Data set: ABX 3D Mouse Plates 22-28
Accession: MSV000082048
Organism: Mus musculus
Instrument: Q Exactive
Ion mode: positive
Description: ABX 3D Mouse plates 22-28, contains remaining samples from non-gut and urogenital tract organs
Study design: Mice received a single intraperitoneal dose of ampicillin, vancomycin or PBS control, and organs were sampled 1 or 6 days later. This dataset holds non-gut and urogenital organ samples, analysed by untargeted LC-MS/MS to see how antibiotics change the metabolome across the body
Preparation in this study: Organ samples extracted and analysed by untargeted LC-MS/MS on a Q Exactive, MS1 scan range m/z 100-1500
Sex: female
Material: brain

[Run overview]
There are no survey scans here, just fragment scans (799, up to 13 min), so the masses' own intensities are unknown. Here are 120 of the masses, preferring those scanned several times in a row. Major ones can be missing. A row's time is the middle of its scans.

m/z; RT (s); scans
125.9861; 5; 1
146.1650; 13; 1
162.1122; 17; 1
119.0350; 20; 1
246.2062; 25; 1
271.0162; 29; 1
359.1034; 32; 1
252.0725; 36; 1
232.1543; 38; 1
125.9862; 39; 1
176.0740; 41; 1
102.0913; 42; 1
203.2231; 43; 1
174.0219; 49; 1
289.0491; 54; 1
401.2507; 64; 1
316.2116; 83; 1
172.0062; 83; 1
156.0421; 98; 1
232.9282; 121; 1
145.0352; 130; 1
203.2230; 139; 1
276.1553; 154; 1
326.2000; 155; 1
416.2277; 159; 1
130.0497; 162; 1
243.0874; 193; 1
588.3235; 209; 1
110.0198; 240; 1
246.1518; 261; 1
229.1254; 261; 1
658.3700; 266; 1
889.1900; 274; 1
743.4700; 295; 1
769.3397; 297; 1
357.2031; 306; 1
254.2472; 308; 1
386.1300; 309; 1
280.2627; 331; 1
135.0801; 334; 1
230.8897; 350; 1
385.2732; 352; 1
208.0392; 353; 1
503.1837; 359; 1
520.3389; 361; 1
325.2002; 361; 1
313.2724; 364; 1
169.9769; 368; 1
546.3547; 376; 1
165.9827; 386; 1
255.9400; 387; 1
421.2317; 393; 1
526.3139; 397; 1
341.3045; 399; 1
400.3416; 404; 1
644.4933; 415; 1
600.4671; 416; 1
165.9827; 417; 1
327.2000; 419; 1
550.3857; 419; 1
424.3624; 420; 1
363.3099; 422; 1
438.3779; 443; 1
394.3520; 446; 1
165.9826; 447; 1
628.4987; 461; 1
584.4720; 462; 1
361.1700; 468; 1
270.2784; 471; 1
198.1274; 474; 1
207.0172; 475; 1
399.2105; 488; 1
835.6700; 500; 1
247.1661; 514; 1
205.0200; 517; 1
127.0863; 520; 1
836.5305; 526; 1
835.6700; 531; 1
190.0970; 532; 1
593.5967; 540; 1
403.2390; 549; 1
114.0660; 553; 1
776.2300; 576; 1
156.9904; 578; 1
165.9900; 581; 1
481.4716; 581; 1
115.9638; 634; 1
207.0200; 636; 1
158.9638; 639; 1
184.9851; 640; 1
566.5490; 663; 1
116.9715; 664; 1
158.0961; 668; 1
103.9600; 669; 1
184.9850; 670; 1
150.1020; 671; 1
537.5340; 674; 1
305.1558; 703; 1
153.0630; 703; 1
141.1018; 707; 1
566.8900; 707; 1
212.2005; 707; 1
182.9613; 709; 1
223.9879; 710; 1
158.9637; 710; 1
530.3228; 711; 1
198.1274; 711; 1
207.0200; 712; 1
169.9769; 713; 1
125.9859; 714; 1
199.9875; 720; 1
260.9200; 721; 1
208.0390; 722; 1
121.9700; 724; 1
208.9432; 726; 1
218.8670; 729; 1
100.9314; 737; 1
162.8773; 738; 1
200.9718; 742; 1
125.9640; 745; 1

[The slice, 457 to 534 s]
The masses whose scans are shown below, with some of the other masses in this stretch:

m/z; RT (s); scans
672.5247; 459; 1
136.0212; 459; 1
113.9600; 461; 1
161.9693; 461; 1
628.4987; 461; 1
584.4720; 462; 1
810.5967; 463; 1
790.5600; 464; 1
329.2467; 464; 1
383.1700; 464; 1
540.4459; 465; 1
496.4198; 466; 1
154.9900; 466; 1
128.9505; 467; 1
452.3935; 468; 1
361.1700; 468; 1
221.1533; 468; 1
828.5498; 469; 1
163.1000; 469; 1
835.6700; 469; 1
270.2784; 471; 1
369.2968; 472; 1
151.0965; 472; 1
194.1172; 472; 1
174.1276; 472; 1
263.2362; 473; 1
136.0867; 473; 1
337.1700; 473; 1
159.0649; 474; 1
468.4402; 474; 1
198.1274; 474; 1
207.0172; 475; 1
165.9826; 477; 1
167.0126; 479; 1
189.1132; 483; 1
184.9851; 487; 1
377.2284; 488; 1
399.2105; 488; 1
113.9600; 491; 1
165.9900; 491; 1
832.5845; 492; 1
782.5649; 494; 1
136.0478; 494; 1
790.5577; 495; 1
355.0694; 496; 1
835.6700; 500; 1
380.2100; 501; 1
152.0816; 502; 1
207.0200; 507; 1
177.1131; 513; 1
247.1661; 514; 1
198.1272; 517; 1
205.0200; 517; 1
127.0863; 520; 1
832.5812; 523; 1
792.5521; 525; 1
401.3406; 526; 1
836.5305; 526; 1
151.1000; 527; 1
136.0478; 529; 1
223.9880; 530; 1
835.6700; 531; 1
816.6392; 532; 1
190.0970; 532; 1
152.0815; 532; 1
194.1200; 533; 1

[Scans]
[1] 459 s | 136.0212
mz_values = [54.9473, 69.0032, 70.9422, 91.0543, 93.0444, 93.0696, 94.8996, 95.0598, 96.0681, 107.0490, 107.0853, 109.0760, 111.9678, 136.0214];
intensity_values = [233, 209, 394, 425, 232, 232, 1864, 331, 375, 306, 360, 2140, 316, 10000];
Reads as inorganic or metal-containing ion. A better scan would help confirm this.

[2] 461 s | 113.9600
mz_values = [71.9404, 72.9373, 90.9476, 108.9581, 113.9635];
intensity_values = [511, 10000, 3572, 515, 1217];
Reads as inorganic or metal-containing ion.

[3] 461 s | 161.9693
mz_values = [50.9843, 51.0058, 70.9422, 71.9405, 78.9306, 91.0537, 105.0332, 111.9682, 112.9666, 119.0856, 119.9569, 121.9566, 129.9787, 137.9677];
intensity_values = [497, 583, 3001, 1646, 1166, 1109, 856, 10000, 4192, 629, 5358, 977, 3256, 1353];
Reads as inorganic or metal-containing ion.

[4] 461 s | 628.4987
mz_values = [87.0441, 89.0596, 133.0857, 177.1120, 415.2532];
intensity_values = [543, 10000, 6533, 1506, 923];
[M+NH4]+ of C32H66O10; a weak lead is CCCCCCCCCCCCCCOCCOCCOCCOCCOCCOCCOCCOCCOCCO or something close to it.
Peaks:
- 87.0441 = C4H7O2+
- 89.0596 = C4H9O2+
- 133.0857 = C6H13O3+
- 177.1120 = C8H17O4+
- 415.2532 = C18H39O10+

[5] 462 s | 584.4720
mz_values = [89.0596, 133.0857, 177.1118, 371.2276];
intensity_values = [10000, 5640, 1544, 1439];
[M+NH4]+ of C30H62O9; a weak lead is CCCCCCCCCCCCCCOCCOCCOCCOCCOCCOCCOCCOCCO or something close to it. Class: Organooxygen compounds.
Peaks:
- 89.0596 = C4H9O2+
- 133.0857 = C6H13O3+
- 177.1118 = C8H17O4+
- 371.2276 = C16H35O9+

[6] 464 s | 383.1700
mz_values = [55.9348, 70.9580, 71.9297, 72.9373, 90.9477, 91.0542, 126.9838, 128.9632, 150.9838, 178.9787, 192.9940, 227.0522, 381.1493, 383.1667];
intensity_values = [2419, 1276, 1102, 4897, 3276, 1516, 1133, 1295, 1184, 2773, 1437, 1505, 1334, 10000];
Likely iron adduct ion: FeC13H33N3O6+.

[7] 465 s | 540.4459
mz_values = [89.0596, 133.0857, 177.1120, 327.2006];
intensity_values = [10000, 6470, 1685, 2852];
[M+NH4]+ of C28H58O8; a weak lead is CCCCCCCCCCCCCCOCCOCCOCCOCCOCCOCCOCCO or something close to it. Class: Organooxygen compounds.
Peaks:
- 327.2006 = C14H31O8+

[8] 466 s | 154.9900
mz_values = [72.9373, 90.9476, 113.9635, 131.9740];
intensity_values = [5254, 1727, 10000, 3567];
Reads as inorganic or metal-containing ion.

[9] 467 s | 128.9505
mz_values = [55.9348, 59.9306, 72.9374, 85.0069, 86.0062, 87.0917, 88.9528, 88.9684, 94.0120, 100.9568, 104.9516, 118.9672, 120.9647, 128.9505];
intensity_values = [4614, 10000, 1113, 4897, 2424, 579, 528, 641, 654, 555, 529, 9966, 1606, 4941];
Reads as inorganic or metal-containing ion.

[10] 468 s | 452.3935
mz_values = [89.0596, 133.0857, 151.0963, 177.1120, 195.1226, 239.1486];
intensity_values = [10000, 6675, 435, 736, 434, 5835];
Likely CCCCCCCCCCCCCCOCCOCCOCCOCCOCCO or a close isomer (C24H50O6, [M+NH4]+). Class: Organooxygen compounds.
Peaks:
- 151.0963 = C6H15O4+
- 195.1226 = C8H19O5+
- 239.1486 = C10H23O6+

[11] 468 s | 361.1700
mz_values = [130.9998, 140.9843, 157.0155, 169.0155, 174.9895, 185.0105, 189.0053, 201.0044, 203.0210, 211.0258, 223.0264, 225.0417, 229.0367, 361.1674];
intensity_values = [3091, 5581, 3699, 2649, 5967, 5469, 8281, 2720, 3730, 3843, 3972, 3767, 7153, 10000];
Likely nickel adduct ion: NiC17H35O2S+.

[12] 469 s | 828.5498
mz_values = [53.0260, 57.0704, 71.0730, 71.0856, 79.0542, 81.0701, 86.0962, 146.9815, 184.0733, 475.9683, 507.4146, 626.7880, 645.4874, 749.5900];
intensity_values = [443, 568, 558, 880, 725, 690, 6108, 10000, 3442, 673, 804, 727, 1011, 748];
Likely the lipid PC 38:6 (C46H80NO8P, [M+Na]+).
Peaks:
- 57.0704 = C4H9+
- 71.0856 = C5H11+
- 79.0542 = C6H7+
- 81.0701 = C6H9+
- 86.0962 = C5H12N+
- 146.9815 = C2H5NaO4P+

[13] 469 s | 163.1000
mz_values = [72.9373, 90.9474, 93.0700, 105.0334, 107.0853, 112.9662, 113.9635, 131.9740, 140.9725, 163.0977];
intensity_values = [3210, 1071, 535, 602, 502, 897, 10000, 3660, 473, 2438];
Small ions: 107.0853 C8H11+, 93.0700 C7H9+. Formula: undetermined. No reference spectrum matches.

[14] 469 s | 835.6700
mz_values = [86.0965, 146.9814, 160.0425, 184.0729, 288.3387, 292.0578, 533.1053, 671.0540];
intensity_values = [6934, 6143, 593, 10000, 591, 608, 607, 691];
Tentative composition C47H93N2NaO6P+.
Peaks:
- 86.0965 = C5H12N+
- 146.9814 = C2H5NaO4P+

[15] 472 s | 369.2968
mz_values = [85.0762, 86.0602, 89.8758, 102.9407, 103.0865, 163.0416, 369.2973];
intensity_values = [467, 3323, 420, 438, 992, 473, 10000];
Composition C20H42NaO4+; not identified further. Another ion of the same compound would help confirm this.

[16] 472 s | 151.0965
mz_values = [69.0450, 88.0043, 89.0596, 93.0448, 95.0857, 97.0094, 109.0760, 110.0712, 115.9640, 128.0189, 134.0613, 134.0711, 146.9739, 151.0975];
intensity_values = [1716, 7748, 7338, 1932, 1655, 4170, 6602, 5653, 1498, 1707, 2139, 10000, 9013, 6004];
Composition C6H15O4+; not identified further.

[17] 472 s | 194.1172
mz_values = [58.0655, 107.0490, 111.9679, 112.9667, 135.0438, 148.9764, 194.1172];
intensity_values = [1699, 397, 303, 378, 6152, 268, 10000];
Tentatively (4-carboxyphenyl)methyl-trimethylazanium, C[N+](C)(C)Cc1ccc(C(=O)O)cc1 (C11H16NO2, [M]+).
Peaks:
- 58.0655 = C3H8N+
- 107.0490 = C7H7O+ loss of C4H9NO
- 135.0438 = C8H7O2+ loss of C3H9N
- 194.1172 = C11H16NO2+ precursor
Chance of each structure for C11H16NO2 [M]+:
- 58% (4-carboxyphenyl)methyl-trimethylazanium, C[N+](C)(C)Cc1ccc(C(=O)O)cc1
- 6% (3-carboxyphenyl)methyl-trimethylazanium, C[N+](C)(C)Cc1cccc(C(=O)O)c1
- 36% something else

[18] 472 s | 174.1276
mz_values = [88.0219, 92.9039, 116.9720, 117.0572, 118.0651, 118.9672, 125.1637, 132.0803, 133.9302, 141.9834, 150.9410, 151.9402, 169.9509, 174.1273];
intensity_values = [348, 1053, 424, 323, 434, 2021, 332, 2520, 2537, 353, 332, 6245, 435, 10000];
Composition C12H16N+; not identified further. A better scan would help confirm this.

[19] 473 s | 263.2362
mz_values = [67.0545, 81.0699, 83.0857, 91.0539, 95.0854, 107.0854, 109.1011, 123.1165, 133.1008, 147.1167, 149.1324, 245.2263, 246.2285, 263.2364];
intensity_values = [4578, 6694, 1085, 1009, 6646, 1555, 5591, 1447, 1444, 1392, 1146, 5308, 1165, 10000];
Composition C18H31O+; not identified further.
Peaks:
- 67.0545 = C5H7+
- 81.0699 = C6H9+
- 83.0857 = C6H11+
- 91.0539 = C7H7+
- 95.0854 = C7H11+
- 107.0854 = C8H11+
- 109.1011 = C8H13+
- 123.1165 = C9H15+
- 133.1008 = C10H13+
- 147.1167 = C11H15+
- 149.1324 = C11H17+
- 245.2263 = C18H29+ loss of H2O
- 263.2364 = C18H31O+ precursor

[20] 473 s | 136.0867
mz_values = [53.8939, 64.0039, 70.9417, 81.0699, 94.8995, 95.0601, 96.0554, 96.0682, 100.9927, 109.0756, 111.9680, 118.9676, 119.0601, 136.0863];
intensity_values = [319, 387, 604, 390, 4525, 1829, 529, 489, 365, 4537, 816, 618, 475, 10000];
Tentative composition C7H10N3+.
Peaks:
- 81.0699 = C6H9+ loss of CHN3
- 95.0601 = C5H7N2+ loss of C2H3N
- 96.0554 = C4H6N3+ loss of C3H4
- 109.0756 = C6H9N2+ loss of HCN
- 119.0601 = C7H7N2+ loss of NH3
- 136.0863 = C7H10N3+ precursor

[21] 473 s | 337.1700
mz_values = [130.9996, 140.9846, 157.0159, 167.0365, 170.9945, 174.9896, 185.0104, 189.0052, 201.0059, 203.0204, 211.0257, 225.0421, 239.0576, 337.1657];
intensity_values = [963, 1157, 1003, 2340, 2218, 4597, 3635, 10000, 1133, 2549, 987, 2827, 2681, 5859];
Likely nickel adduct ion: NiC15H35O2S+.

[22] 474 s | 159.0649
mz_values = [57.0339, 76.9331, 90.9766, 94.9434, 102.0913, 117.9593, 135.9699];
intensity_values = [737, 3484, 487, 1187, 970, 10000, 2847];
Reads as inorganic or metal-containing ion.

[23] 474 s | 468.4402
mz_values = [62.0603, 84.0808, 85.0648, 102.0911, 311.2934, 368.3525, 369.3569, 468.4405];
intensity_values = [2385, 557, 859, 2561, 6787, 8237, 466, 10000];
Likely CCCCCCCCCCCCCCCCCC(=O)OCCN1C(C)(C)CC(O)CC1(C)C or a close isomer (C29H57NO3, [M+H]+).
Peaks:
- 62.0603 = C2H8NO+
- 84.0808 = C5H10N+
- 85.0648 = C5H9O+
- 102.0911 = C5H12NO+
- 311.2934 = C20H39O2+
- 368.3525 = C23H46NO2+
- 468.4405 = C29H58NO3+ precursor

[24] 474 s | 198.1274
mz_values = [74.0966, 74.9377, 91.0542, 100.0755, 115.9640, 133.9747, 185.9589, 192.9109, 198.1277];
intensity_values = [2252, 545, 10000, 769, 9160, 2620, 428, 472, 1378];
Composition C14H16N+; not identified further.

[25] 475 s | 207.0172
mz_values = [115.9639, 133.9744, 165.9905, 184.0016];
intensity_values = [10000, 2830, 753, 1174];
Reads as inorganic or metal-containing ion. A better scan would help confirm this.

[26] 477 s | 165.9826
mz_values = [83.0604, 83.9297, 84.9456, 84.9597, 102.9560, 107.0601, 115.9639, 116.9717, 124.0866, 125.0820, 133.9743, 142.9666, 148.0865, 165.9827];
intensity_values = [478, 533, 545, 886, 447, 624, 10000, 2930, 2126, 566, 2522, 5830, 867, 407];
Reads as inorganic or metal-containing ion.

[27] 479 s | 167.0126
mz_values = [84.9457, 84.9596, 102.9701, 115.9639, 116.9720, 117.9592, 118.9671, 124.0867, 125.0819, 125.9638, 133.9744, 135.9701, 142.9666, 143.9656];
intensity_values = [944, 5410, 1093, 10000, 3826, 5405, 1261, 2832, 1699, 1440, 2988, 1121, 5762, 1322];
Reads as inorganic or metal-containing ion.

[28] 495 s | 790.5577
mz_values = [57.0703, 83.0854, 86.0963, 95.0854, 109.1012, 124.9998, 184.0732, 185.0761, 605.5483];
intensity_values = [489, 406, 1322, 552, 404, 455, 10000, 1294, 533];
C42H81NO10P+; most likely C42H80NO10P as [M+H]+. No structure assigned. Class: Glycerophospholipids.
Peaks:
- 57.0703 = C4H9+
- 83.0854 = C6H11+
- 86.0963 = C5H12N+
- 95.0854 = C7H11+
- 109.1012 = C8H13+
- 124.9998 = C2H6O4P+
- 184.0732 = C5H15NO4P+
- 605.5483 = C39H73O4+

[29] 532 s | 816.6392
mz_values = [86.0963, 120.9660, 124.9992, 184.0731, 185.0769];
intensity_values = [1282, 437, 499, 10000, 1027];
Tentatively the lipid PC 38:2 (C46H88NO8P, [M+H]+). The selected precursor is its M+2 isotope peak.

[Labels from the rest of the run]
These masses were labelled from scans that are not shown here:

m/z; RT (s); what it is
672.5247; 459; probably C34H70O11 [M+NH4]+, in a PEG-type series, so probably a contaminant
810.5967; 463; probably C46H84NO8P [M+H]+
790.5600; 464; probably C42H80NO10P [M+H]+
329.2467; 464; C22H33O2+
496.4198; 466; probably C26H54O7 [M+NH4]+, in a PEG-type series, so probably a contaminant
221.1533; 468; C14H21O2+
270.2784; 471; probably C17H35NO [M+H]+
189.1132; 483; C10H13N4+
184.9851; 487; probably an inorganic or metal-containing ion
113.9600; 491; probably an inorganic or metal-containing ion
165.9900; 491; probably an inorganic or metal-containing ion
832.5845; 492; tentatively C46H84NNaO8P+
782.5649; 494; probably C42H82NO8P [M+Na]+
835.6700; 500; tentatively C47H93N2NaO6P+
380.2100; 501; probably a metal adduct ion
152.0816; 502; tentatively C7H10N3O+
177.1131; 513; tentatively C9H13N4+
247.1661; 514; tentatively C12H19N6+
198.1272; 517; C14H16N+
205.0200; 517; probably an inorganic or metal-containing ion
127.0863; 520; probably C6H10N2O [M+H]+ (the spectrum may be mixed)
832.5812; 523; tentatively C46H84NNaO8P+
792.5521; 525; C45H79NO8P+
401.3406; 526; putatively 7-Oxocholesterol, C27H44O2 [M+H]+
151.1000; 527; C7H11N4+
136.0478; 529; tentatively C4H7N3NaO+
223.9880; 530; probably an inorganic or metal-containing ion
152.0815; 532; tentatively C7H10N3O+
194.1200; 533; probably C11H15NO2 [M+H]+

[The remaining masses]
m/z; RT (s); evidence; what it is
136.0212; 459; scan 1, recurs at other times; probably an inorganic or metal-containing ion (perhaps background, or a peak's tail)
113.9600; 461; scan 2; probably an inorganic or metal-containing ion
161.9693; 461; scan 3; probably an inorganic or metal-containing ion
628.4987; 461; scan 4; tentatively CCCCCCCCCCCCCCOCCOCCOCCOCCOCCOCCOCCOCCOCCO or an isomer, C32H66O10 [M+NH4]+, usually a lab contaminant
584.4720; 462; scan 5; tentatively CCCCCCCCCCCCCCOCCOCCOCCOCCOCCOCCOCCOCCO or an isomer, C30H62O9 [M+NH4]+, usually a lab contaminant
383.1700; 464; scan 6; probably an iron adduct ion
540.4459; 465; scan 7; tentatively CCCCCCCCCCCCCCOCCOCCOCCOCCOCCOCCOCCO or an isomer, C28H58O8 [M+NH4]+, usually a lab contaminant
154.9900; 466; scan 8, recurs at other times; probably an inorganic or metal-containing ion (perhaps background, or a peak's tail)
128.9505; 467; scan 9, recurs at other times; probably an inorganic or metal-containing ion (perhaps background, or a peak's tail)
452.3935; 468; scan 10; likely CCCCCCCCCCCCCCOCCOCCOCCOCCOCCO or an isomer, C24H50O6 [M+NH4]+, usually a lab contaminant
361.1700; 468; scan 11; probably a nickel adduct ion
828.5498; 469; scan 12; likely PC 38:6, C46H80NO8P [M+Na]+
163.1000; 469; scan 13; no label
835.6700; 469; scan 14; tentatively C47H93N2NaO6P+
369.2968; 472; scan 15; probably C20H42NaO4+
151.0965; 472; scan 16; probably C6H15O4+
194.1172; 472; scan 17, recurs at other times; tentatively (4-carboxyphenyl)methyl-trimethylazanium, C11H16NO2 [M]+, usually a lab contaminant (perhaps background, or a peak's tail)
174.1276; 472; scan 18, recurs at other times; probably C12H16N+ (perhaps background, or a peak's tail)
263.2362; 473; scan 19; C18H31O+
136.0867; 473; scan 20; tentatively C7H10N3+
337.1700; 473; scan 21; probably a nickel adduct ion
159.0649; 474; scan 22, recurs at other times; probably an inorganic or metal-containing ion (perhaps background, or a peak's tail)
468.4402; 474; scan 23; likely CCCCCCCCCCCCCCCCCC(=O)OCCN1C(C)(C)CC(O)CC1(C)C or an isomer, C29H57NO3 [M+H]+, usually a lab contaminant
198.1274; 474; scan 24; probably C14H16N+
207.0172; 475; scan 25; probably an inorganic or metal-containing ion
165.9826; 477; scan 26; probably an inorganic or metal-containing ion
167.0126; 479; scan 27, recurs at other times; probably an inorganic or metal-containing ion (perhaps background, or a peak's tail)
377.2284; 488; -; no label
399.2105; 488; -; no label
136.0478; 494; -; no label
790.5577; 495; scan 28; probably C42H80NO10P [M+H]+
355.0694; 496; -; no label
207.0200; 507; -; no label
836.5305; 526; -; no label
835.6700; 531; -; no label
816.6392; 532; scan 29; perhaps an isotope peak of C46H89NO8P+
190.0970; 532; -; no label